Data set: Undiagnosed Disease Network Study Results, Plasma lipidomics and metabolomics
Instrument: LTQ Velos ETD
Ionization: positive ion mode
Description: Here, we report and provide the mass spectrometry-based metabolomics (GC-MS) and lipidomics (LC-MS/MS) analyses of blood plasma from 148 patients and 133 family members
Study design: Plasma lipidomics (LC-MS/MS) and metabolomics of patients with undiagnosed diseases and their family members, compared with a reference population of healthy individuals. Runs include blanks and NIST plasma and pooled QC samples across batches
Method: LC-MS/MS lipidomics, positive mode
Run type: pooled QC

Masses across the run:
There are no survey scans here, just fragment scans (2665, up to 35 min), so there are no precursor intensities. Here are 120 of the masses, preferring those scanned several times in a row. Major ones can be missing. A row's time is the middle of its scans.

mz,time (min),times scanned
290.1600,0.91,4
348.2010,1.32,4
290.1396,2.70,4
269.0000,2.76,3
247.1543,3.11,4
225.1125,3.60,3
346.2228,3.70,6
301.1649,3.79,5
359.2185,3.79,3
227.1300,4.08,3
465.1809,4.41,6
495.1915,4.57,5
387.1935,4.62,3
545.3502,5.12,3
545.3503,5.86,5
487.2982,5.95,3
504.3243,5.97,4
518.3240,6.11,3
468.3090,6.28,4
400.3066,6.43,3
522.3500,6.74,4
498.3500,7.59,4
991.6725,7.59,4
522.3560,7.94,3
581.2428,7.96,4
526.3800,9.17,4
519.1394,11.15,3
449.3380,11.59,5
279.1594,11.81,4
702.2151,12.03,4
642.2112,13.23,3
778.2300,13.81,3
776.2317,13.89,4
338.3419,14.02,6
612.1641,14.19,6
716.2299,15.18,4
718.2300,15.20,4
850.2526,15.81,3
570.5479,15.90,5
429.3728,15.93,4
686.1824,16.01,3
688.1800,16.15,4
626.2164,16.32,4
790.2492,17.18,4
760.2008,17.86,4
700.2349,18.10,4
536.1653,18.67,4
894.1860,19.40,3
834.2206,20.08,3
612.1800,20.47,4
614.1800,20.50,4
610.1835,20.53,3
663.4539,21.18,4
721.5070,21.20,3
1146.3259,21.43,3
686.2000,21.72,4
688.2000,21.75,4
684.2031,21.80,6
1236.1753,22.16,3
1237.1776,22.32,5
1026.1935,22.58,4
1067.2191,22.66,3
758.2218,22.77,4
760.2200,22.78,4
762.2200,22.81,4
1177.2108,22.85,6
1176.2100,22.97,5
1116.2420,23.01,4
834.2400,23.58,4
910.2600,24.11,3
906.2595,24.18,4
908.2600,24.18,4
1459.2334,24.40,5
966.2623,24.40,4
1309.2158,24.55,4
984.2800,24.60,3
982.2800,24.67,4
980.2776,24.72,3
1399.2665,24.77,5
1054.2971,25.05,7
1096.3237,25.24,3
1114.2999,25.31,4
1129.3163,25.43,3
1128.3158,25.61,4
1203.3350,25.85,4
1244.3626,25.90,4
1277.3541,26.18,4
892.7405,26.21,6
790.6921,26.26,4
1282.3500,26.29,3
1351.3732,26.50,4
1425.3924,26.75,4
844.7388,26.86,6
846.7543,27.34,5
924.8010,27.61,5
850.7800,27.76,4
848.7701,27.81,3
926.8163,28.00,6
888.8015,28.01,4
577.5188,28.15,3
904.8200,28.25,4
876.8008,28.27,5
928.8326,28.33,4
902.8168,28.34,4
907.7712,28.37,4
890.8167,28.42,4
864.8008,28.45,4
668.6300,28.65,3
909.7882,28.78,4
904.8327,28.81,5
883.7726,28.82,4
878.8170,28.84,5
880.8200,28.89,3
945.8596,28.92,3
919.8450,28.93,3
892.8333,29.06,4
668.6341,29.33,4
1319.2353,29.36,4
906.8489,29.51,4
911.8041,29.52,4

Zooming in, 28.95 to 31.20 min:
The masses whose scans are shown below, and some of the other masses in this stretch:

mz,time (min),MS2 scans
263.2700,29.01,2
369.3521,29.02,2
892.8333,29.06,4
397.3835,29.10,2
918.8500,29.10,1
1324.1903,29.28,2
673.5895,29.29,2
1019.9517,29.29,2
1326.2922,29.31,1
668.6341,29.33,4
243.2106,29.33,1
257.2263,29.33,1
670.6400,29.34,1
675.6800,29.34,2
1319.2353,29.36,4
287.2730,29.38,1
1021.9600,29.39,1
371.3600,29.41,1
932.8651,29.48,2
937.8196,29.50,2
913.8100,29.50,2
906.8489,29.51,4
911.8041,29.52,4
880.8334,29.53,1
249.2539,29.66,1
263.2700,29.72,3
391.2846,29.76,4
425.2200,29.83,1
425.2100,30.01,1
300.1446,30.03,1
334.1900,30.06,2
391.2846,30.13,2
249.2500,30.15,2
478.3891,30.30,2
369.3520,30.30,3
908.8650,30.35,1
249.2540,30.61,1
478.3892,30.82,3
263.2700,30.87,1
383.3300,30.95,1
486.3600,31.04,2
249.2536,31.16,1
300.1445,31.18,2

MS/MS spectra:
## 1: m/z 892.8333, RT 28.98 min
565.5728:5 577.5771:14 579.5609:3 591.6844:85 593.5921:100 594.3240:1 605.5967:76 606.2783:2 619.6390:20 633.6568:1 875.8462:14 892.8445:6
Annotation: Best ion formula, uncertain: C56H110NO6+.

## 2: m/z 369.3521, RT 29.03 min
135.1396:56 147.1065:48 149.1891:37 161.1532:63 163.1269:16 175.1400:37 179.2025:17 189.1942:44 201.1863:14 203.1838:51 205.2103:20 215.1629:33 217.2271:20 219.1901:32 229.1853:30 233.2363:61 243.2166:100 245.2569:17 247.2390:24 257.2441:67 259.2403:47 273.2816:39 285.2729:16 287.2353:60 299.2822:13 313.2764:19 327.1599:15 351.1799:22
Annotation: Best ion formula, uncertain: C27H45+. A better scan would help confirm this. Some main peaks are unassigned, so the spectrum may be mixed.

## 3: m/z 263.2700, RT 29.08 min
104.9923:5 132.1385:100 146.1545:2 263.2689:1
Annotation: Best ion formula, uncertain: C14H35N2O2+.
Annotated peaks:
263.2689: precursor
132.1385: C7H18NO+ (loss of C7H17NO)

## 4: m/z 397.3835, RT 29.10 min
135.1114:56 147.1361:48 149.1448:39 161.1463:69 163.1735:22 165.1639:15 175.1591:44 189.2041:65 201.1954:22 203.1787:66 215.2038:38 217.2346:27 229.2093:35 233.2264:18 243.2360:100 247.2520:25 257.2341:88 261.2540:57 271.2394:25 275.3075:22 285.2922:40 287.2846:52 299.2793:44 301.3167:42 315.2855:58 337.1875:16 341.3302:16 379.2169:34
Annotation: Best ion formula, uncertain: C29H49+. A better scan would help confirm this. Some main peaks are unassigned, so the spectrum may be mixed.

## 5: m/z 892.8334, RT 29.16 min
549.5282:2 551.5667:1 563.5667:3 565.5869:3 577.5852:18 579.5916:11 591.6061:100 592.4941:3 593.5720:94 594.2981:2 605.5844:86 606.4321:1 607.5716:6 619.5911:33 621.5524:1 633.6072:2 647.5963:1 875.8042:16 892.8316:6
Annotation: Best ion formula, uncertain: C56H110NO6+.
Annotated peaks:
892.8316: precursor
875.8042: C56H107O6+ (loss of NH3)
605.5844: C40H77O3+
591.6061: C40H79O2+

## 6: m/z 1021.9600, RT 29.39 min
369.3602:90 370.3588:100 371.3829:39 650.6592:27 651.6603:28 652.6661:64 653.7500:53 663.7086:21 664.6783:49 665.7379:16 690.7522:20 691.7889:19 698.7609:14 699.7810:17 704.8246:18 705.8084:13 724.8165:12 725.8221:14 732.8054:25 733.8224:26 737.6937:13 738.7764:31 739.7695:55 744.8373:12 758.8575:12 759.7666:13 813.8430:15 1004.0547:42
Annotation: Best ion formula, uncertain: C72H123O2+. What was isolated is the M+2 isotope of that ion.

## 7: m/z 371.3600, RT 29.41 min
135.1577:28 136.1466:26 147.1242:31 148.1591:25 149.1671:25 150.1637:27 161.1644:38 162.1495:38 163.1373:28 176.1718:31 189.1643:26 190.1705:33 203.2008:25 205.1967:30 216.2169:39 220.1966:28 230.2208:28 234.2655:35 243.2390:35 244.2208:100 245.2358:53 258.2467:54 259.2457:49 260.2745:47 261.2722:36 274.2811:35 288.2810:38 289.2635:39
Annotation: Fragments with one fitting formula: 162.1495 C8H20NO2+, 161.1644 C8H21N2O+, 147.1242 C5H15N4O+.

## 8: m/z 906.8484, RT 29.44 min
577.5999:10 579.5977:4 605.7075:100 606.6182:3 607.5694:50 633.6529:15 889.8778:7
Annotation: Best ion formula, uncertain: C57H112NO6+. A better scan would help confirm this.

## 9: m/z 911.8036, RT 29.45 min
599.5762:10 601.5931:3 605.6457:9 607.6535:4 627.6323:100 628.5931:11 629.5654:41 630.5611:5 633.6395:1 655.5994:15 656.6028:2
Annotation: Ion C57H108NaO6+, likely [M+Na]+ of C57H108O6; structure open. Class: Glycerolipids. A better scan would help confirm this.
Annotated peaks:
655.5994: C42H80NaO3+
627.6323: C40H83O4+

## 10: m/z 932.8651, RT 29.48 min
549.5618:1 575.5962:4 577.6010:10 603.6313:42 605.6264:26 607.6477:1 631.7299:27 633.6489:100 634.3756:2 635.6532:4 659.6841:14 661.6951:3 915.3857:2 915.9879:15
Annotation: Best ion formula, uncertain: C59H114NO6+.

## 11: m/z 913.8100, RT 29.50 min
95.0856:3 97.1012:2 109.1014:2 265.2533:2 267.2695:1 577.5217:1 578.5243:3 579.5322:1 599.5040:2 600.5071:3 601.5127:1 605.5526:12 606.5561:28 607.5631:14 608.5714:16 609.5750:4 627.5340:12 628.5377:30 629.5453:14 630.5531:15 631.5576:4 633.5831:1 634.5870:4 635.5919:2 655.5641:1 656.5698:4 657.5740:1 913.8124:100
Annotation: Best ion formula, uncertain: C57H108NaO6+.

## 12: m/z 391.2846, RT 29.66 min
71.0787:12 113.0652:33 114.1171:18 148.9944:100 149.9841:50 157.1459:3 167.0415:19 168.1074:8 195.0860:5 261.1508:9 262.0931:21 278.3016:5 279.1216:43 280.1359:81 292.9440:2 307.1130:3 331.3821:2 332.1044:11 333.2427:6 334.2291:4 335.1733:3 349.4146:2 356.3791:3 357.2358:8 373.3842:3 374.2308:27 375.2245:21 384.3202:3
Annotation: The ion is C24H39O4+. A better scan would help confirm this. Some main peaks are unassigned, so the spectrum may be mixed.

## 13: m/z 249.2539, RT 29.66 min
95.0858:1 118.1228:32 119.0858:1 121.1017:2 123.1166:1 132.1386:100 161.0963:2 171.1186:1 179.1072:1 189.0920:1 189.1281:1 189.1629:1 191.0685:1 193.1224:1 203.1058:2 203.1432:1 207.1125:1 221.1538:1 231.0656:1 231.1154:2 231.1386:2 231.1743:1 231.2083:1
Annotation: Fragments with one fitting formula: 132.1386 C7H18NO+, 118.1228 C6H16NO+.

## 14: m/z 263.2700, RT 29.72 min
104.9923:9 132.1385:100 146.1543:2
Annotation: Best ion formula, uncertain: C14H35N2O2+.
Annotated peaks:
132.1385: C7H18NO+ (loss of C7H17NO)

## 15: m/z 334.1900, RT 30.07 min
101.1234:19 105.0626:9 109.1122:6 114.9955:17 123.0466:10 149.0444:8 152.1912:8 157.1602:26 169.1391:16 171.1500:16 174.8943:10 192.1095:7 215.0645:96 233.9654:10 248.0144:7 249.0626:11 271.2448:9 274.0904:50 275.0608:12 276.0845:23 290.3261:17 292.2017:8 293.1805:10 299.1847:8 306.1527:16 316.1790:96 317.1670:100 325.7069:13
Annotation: Mass differences fit H2O to 316.1790. Fragments with one fitting formula: 171.1500 C9H19N2O+.

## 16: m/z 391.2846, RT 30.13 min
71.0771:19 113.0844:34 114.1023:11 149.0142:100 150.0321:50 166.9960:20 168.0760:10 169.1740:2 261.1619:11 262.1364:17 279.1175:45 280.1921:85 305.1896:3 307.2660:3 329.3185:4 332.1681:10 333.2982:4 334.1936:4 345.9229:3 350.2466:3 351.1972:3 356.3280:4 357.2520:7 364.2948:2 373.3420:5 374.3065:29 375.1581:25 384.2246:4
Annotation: The ion is C24H39O4+. A better scan would help confirm this. Some main peaks are unassigned, so the spectrum may be mixed.

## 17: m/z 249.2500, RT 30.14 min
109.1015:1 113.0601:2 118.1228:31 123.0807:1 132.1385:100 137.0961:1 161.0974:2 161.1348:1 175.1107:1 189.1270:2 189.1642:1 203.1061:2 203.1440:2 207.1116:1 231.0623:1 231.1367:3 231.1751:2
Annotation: Unassigned.

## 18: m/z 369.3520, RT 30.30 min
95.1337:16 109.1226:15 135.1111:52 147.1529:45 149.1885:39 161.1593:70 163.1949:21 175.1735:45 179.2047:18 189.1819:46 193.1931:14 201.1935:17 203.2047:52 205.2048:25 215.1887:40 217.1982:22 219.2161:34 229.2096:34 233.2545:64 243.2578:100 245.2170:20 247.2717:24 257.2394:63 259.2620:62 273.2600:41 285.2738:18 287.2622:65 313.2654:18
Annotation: Best ion formula, uncertain: C27H45+. A better scan would help confirm this. Some main peaks are unassigned, so the spectrum may be mixed.

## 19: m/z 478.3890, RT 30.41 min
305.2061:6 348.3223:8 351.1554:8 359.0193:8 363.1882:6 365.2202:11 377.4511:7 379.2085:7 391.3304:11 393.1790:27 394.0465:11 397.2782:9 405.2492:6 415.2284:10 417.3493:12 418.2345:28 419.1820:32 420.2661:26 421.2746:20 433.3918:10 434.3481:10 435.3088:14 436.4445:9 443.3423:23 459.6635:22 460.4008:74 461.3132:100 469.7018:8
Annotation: Best ion formula, uncertain: C29H52NO4+. A better scan would help confirm this.

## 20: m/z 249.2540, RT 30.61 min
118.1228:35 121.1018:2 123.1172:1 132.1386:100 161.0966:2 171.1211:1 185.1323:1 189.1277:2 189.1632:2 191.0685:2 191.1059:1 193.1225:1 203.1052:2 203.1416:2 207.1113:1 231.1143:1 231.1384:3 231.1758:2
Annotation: Fragments with one fitting formula: 132.1386 C7H18NO+, 118.1228 C6H16NO+.

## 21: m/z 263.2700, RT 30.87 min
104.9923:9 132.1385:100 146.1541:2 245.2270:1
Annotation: Best ion formula, uncertain: C14H35N2O2+.
Annotated peaks:
132.1385: C7H18NO+ (loss of C7H17NO)

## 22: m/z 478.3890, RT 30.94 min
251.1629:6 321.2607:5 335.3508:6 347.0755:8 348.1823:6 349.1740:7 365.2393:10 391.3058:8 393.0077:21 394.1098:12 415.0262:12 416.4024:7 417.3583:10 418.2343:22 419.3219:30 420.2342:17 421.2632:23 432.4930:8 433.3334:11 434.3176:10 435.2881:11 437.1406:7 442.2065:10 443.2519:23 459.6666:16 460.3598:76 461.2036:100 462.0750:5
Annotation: Best ion formula, uncertain: C29H52NO4+. A better scan would help confirm this.

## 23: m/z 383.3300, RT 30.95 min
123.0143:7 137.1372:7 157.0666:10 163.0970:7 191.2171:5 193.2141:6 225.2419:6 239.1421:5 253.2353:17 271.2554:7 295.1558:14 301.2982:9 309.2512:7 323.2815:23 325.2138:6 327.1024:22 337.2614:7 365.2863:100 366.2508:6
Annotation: Best ion formula, uncertain: C27H43O+. A better scan would help confirm this.

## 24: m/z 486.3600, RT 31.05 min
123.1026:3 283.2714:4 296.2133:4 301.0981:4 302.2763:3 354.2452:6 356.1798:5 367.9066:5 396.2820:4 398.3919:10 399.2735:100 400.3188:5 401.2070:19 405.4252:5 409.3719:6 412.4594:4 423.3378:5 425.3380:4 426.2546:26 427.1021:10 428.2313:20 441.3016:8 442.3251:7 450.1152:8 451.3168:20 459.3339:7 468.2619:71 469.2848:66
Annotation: Best ion formula, uncertain: C30H48NO4+. A better scan would help confirm this.

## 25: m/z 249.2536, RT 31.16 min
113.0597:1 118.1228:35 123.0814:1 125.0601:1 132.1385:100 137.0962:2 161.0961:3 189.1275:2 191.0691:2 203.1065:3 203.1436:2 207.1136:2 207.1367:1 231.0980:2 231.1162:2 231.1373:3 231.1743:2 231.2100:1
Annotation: Fragments with one fitting formula: 132.1385 C7H18NO+, 118.1228 C6H16NO+.

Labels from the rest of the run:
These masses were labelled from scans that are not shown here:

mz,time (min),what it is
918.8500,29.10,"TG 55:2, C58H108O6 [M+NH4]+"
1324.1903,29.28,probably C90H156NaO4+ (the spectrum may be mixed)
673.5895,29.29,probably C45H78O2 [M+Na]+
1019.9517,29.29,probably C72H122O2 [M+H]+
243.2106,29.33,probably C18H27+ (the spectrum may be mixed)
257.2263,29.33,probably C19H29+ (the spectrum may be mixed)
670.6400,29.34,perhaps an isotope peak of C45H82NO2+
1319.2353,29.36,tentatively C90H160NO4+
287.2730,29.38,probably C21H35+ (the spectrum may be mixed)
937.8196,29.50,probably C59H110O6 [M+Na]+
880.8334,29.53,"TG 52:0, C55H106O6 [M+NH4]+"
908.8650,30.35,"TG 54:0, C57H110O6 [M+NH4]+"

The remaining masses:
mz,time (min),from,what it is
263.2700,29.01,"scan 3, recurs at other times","tentatively C14H35N2O2+ (perhaps background, or a peak's tail)"
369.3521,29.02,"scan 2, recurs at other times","tentatively C27H45+ (the spectrum may be mixed) (perhaps background, or a peak's tail)"
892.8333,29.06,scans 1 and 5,tentatively C56H110NO6+
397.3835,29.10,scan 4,tentatively C29H49+ (the spectrum may be mixed)
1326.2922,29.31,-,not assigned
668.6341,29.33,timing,probably [M+NH4]+ of the molecule that gives 673.5895 (C45H78O2)
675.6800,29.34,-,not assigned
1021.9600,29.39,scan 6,perhaps an isotope peak of C72H123O2+
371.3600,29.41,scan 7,not assigned
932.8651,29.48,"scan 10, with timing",probably [M+NH4]+ of the molecule that gives 937.8196 (C59H110O6)
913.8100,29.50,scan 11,perhaps an isotope peak of C57H108NaO6+
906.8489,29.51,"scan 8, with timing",probably [M+NH4]+ of the molecule that gives 911.8041 (C57H108O6)
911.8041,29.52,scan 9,probably C57H108O6 [M+Na]+
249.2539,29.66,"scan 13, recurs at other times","not assigned (perhaps background, or a peak's tail)"
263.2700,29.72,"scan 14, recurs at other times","tentatively C14H35N2O2+ (perhaps background, or a peak's tail)"
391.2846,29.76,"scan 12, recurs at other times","probably C24H39O4+ (the spectrum may be mixed) (perhaps background, or a peak's tail)"
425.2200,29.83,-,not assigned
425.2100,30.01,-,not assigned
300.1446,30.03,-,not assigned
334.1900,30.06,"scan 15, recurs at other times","not assigned (perhaps background, or a peak's tail)"
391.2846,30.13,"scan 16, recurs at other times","probably C24H39O4+ (the spectrum may be mixed) (perhaps background, or a peak's tail)"
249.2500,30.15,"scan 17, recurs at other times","not assigned (perhaps background, or a peak's tail)"
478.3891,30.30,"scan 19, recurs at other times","tentatively C29H52NO4+ (perhaps background, or a peak's tail)"
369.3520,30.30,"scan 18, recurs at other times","tentatively C27H45+ (the spectrum may be mixed) (perhaps background, or a peak's tail)"
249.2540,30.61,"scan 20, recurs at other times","not assigned (perhaps background, or a peak's tail)"
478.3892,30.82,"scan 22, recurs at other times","tentatively C29H52NO4+ (perhaps background, or a peak's tail)"
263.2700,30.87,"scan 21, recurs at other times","tentatively C14H35N2O2+ (perhaps background, or a peak's tail)"
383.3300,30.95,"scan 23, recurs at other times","tentatively C27H43O+ (perhaps background, or a peak's tail)"
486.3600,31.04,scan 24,tentatively C30H48NO4+
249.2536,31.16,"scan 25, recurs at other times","not assigned (perhaps background, or a peak's tail)"
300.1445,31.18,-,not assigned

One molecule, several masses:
- At 29.29 min, 2 masses probably come from one molecule, C45H78O2: 673.5895 [M+Na]+ and 668.6341 [M+NH4]+.
- At 29.50 min, 2 masses probably come from one molecule, C59H110O6: 937.8196 [M+Na]+ and 932.8651 [M+NH4]+.
- At 29.52 min, 2 masses probably come from one molecule, C57H108O6: 911.8041 [M+Na]+ and 906.8489 [M+NH4]+.